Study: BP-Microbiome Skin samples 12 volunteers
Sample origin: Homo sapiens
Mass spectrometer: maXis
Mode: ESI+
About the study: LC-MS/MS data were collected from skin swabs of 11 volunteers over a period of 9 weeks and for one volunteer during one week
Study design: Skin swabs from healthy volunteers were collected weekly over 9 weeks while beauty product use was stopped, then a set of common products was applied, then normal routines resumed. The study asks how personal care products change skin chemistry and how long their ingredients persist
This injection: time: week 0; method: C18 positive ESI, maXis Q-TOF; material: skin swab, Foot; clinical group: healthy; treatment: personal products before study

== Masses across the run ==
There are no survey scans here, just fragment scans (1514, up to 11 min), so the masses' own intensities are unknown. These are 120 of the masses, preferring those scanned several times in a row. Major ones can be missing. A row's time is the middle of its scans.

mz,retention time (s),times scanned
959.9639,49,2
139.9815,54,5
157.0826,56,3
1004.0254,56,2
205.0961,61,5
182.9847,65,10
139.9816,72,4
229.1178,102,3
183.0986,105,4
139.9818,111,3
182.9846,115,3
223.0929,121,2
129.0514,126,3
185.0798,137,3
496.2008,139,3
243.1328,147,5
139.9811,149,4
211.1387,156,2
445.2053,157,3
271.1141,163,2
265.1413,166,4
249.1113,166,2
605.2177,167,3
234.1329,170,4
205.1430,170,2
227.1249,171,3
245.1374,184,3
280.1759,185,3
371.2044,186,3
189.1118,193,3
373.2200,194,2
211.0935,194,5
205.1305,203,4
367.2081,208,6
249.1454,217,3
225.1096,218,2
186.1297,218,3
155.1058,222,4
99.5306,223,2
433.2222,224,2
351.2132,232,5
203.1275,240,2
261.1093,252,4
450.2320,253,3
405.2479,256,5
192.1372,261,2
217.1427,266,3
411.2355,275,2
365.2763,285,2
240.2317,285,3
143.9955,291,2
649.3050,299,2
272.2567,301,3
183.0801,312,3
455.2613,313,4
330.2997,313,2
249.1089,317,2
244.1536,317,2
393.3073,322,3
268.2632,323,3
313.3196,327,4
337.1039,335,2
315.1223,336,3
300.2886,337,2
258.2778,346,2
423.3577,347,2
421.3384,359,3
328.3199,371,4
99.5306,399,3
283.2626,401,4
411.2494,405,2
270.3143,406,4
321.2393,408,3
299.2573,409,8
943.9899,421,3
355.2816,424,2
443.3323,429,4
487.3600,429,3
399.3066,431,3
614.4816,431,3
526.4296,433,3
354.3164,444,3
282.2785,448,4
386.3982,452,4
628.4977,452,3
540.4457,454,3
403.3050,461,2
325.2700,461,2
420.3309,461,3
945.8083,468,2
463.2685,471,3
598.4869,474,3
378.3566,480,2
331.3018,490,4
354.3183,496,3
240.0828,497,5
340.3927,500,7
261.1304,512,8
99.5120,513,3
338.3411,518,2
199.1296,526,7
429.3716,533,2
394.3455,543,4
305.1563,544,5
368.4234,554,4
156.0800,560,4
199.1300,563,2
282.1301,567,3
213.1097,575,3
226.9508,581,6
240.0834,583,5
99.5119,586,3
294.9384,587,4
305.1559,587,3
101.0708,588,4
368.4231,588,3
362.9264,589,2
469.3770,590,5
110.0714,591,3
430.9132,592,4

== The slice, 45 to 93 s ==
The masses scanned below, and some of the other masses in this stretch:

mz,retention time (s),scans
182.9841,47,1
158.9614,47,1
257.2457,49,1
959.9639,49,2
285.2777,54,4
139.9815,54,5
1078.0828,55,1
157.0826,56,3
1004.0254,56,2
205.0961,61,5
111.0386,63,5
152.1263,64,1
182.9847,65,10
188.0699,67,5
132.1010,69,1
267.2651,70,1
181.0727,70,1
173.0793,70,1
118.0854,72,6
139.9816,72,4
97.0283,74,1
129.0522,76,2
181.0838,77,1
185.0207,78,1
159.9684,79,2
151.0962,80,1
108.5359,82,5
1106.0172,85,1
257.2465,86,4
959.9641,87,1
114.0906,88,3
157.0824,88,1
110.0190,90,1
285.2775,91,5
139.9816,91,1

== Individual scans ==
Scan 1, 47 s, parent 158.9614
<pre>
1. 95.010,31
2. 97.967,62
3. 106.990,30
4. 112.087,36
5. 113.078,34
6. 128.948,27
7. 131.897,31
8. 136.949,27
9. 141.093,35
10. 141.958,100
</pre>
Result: Tentative composition CH5O5P2+. This ion alone may not settle the call. Much of the strong signal is not assigned to this ion.

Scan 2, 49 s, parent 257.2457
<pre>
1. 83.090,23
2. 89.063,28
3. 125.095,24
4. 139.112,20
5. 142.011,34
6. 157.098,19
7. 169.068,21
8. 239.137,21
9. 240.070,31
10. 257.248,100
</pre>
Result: Tentative composition C16H33O2+. This scan alone may not settle the call. Much of the strong signal is not assigned to this ion.

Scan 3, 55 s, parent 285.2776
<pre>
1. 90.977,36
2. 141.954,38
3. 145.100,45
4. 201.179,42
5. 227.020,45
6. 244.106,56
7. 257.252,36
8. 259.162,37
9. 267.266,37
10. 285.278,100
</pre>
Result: Tentative composition C18H37O2+. This scan alone may not settle the call. Much of the strong signal is not assigned to this ion.

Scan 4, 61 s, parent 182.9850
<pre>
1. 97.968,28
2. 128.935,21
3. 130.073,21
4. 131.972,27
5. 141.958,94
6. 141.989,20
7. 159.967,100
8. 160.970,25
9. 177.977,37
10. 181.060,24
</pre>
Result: Likely inorganic or metal-containing ion. This scan alone may not settle the call.

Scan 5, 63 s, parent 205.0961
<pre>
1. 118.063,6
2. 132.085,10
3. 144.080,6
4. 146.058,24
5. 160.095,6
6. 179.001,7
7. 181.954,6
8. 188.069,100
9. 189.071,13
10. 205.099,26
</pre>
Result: Likely formula C11H12N2O2 ([M+H]+, ion C11H13N2O2+).
Fragment ions:
  144.080 = C10H10N+ (loss of CH3NO2)
  188.069 = C11H10NO2+ (loss of NH3)
  205.099 = C11H13N2O2+ (precursor)
Structure candidates for C11H12N2O2 [M+H]+, most likely first:
  Tryptophan, NC(Cc1c[nH]c2ccccc12)C(=O)O, p=0.24
  not listed, p=0.76

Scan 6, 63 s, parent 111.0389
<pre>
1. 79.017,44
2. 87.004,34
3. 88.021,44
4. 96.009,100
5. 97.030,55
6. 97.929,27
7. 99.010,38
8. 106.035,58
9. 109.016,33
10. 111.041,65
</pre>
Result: Unassigned.

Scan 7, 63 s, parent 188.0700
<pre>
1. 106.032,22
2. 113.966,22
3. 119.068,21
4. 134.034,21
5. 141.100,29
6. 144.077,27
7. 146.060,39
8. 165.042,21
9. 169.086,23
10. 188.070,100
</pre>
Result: Tentative composition C11H10NO2+. This scan alone may not settle the call. Much of the strong signal is not assigned to this ion.

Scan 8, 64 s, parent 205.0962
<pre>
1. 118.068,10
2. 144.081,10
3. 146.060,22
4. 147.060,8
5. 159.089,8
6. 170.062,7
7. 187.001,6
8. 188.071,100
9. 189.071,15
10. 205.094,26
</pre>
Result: Likely formula C11H12N2O2 ([M+H]+, ion C11H13N2O2+).
Fragment ions:
  144.081 = C10H10N+ (loss of CH3NO2)
  146.060 = C9H8NO+ (loss of C2H5NO)
  188.071 = C11H10NO2+ (loss of NH3)
Structure candidates for C11H12N2O2 [M+H]+, most likely first:
  Tryptophan, NC(Cc1c[nH]c2ccccc12)C(=O)O, p=0.24
  2-(1H-indol-3-ylmethylamino)acetic acid, O=C(O)CNCc1c[nH]c2ccccc12, p=0.03
  not listed, p=0.73

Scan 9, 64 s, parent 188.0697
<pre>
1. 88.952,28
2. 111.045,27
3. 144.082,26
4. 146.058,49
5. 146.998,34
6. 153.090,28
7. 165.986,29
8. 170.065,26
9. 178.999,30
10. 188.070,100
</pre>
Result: Ion formula C11H10NO2+; adduct and structure open. This scan alone may not settle the call. Much of the strong signal is not assigned to this ion.

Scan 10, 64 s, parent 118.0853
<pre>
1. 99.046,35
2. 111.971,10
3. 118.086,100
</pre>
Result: Tentative composition C5H12NO2+. This scan alone may not settle the call.

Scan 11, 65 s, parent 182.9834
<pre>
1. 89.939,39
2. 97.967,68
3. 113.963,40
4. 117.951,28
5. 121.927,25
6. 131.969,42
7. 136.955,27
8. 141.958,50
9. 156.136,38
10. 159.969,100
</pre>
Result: Likely inorganic or metal-containing ion. This scan alone may not settle the call.

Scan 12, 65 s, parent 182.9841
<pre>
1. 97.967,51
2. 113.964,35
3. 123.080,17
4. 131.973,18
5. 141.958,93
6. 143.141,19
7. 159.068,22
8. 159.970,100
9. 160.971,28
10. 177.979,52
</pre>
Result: Likely inorganic or metal-containing ion. This scan alone may not settle the call.

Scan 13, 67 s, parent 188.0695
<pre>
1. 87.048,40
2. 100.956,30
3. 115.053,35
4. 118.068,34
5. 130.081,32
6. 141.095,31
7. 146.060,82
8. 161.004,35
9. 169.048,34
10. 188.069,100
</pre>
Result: Ion formula C11H10NO2+; adduct and structure open. This scan alone may not settle the call. Much of the strong signal is not assigned to this ion.

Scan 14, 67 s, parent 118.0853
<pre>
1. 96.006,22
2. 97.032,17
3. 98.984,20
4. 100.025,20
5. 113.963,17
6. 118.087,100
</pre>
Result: Ion formula C5H12NO2+; adduct and structure open. This scan alone may not settle the call.

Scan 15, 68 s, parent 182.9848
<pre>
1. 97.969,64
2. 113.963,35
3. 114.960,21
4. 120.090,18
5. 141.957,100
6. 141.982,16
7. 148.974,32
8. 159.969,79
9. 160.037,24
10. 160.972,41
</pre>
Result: Likely inorganic or metal-containing ion. This scan alone may not settle the call.

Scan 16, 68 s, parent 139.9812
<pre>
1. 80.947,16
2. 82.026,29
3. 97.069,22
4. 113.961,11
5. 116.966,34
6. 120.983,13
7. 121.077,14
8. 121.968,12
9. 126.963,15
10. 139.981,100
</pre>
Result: Likely inorganic or metal-containing ion. This scan alone may not settle the call.

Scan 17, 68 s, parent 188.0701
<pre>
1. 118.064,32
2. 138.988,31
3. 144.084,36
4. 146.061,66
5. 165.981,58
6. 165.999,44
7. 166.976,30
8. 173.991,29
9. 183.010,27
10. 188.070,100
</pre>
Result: Ion formula C11H10NO2+; adduct and structure open. Much of the strong signal is not assigned to this ion.

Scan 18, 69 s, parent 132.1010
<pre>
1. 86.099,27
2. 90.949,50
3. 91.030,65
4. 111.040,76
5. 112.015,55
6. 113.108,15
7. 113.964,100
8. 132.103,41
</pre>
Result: Tentative composition C6H14NO2+. This scan alone may not settle the call. Much of the strong signal is not assigned to this ion.

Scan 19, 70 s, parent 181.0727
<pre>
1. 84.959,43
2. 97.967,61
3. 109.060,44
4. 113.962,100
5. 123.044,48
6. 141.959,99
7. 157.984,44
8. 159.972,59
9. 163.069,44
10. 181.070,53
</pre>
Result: Likely inorganic or metal-containing ion. This scan alone may not settle the call.

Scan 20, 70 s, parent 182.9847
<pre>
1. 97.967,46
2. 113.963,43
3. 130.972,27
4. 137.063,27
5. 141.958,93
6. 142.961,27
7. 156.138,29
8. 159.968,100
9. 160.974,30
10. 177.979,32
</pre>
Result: Likely inorganic or metal-containing ion. This scan alone may not settle the call.

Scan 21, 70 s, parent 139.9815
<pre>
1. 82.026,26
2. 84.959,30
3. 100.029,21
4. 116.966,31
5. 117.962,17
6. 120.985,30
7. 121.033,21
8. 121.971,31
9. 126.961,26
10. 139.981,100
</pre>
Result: Likely inorganic or metal-containing ion. This scan alone may not settle the call.

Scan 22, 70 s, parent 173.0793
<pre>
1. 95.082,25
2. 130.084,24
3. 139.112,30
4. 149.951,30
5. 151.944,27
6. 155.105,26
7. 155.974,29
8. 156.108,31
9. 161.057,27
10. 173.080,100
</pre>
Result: Tentative composition C6H14NaO4+. This ion alone may not settle the call. Much of the strong signal is not assigned to this ion.

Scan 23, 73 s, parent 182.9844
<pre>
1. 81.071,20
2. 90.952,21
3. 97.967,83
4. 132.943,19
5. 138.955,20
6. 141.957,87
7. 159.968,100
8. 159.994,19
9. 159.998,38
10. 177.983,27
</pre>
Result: Likely inorganic or metal-containing ion. This scan alone may not settle the call.

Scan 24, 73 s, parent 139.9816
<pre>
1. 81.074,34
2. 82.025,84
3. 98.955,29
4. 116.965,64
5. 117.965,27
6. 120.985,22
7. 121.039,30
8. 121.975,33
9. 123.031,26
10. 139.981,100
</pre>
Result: Likely inorganic or metal-containing ion. This scan alone may not settle the call.

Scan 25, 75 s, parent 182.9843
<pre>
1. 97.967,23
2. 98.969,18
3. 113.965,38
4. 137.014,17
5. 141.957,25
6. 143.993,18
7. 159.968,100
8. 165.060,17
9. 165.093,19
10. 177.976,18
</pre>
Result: Likely inorganic or metal-containing ion. This scan alone may not settle the call.

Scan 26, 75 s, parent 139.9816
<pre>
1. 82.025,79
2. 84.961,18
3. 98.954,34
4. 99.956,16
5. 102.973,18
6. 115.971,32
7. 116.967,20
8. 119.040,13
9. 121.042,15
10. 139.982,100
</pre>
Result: Likely inorganic or metal-containing ion. This scan alone may not settle the call.

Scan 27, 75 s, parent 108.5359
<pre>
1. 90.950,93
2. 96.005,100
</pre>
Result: Likely inorganic or metal-containing ion. This scan alone may not settle the call.

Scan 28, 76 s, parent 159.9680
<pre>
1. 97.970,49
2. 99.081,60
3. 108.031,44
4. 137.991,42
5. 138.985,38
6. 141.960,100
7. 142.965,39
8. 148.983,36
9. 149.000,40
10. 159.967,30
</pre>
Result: Likely inorganic or metal-containing ion. This scan alone may not settle the call.

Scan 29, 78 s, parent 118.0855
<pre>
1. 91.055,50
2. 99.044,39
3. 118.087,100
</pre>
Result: Tentative composition C5H12NO2+. This scan alone may not settle the call.

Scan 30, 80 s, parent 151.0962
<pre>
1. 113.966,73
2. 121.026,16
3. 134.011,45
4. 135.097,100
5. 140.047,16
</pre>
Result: Ion formula C6H15O4+; adduct and structure open. This scan alone may not settle the call. Much of the strong signal is not assigned to this ion.

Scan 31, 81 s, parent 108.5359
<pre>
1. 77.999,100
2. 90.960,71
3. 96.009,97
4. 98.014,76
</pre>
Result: Likely inorganic or metal-containing ion. This scan alone may not settle the call.

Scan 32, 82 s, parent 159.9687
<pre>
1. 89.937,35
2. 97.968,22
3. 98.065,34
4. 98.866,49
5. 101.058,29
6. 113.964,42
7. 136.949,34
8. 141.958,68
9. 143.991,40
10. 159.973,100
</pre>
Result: Neutral losses: H2O to 141.958, CH2O2 to 113.964.

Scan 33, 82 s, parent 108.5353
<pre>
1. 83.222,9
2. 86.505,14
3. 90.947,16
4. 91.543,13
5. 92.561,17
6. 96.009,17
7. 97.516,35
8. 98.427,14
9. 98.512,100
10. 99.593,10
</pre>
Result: Likely inorganic or metal-containing ion. This scan alone may not settle the call.

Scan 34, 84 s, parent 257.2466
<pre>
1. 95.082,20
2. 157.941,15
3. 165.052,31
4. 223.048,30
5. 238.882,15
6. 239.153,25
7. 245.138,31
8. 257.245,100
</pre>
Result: Tentative composition C16H33O2+. This scan alone may not settle the call. Much of the strong signal is not assigned to this ion.

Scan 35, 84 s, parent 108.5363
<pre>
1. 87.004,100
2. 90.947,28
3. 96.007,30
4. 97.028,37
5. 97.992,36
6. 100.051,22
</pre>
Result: Likely inorganic or metal-containing ion. This scan alone may not settle the call.

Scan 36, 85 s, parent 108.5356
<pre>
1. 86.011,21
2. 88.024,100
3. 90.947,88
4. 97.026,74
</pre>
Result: Likely inorganic or metal-containing ion. This scan alone may not settle the call.

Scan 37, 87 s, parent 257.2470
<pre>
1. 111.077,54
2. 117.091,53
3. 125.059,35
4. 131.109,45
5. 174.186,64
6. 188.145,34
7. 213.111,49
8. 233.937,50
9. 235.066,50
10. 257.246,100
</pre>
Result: Tentative composition C16H33O2+. This scan alone may not settle the call. Much of the strong signal is not assigned to this ion.

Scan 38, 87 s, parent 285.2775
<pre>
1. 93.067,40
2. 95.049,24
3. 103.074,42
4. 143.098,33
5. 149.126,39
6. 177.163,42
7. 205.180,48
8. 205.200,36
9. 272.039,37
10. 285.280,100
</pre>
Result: Tentative composition C18H37O2+. This scan alone may not settle the call. Much of the strong signal is not assigned to this ion.

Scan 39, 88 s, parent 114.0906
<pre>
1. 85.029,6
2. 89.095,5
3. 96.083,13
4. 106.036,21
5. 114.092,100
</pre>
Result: Ion formula C6H12NO+; adduct and structure open. This scan alone may not settle the call.

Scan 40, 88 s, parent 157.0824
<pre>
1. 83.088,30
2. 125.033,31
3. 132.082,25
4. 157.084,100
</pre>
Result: Tentative composition C6H14NaO3+. This ion alone may not settle the call.

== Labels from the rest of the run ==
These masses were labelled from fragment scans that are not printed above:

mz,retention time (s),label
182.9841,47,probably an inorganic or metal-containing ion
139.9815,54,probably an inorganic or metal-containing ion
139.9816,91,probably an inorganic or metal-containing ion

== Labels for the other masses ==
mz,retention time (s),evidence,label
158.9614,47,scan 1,tentatively CH5O5P2+ (the spectrum may be mixed)
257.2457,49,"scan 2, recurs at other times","tentatively C16H33O2+ (the spectrum may be mixed) (perhaps background, or a peak's tail)"
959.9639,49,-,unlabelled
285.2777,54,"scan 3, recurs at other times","tentatively C18H37O2+ (the spectrum may be mixed) (perhaps background, or a peak's tail)"
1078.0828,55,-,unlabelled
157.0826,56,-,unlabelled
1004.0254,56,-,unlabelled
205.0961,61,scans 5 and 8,probably C11H12N2O2 [M+H]+
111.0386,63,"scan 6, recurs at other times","unlabelled (perhaps background, or a peak's tail)"
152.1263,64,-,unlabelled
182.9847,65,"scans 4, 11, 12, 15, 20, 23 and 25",probably an inorganic or metal-containing ion
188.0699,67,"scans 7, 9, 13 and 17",tentatively C11H10NO2+ (the spectrum may be mixed)
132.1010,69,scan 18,tentatively C6H14NO2+ (the spectrum may be mixed)
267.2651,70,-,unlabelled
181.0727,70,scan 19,probably an inorganic or metal-containing ion
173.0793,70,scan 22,tentatively C6H14NaO4+ (the spectrum may be mixed)
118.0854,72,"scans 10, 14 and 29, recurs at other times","tentatively C5H12NO2+ (perhaps background, or a peak's tail)"
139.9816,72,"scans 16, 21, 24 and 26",probably an inorganic or metal-containing ion
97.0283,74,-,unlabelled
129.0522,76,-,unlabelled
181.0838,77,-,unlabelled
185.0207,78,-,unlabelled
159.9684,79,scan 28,probably an inorganic or metal-containing ion
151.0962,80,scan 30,probably C6H15O4+ (the spectrum may be mixed)
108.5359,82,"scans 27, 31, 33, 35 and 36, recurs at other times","probably an inorganic or metal-containing ion (perhaps background, or a peak's tail)"
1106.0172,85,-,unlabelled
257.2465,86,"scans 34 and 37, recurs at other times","tentatively C16H33O2+ (the spectrum may be mixed) (perhaps background, or a peak's tail)"
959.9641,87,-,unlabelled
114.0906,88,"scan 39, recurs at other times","probably C6H12NO+ (perhaps background, or a peak's tail)"
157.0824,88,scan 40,tentatively C6H14NaO3+
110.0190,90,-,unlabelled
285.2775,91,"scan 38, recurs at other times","tentatively C18H37O2+ (the spectrum may be mixed) (perhaps background, or a peak's tail)"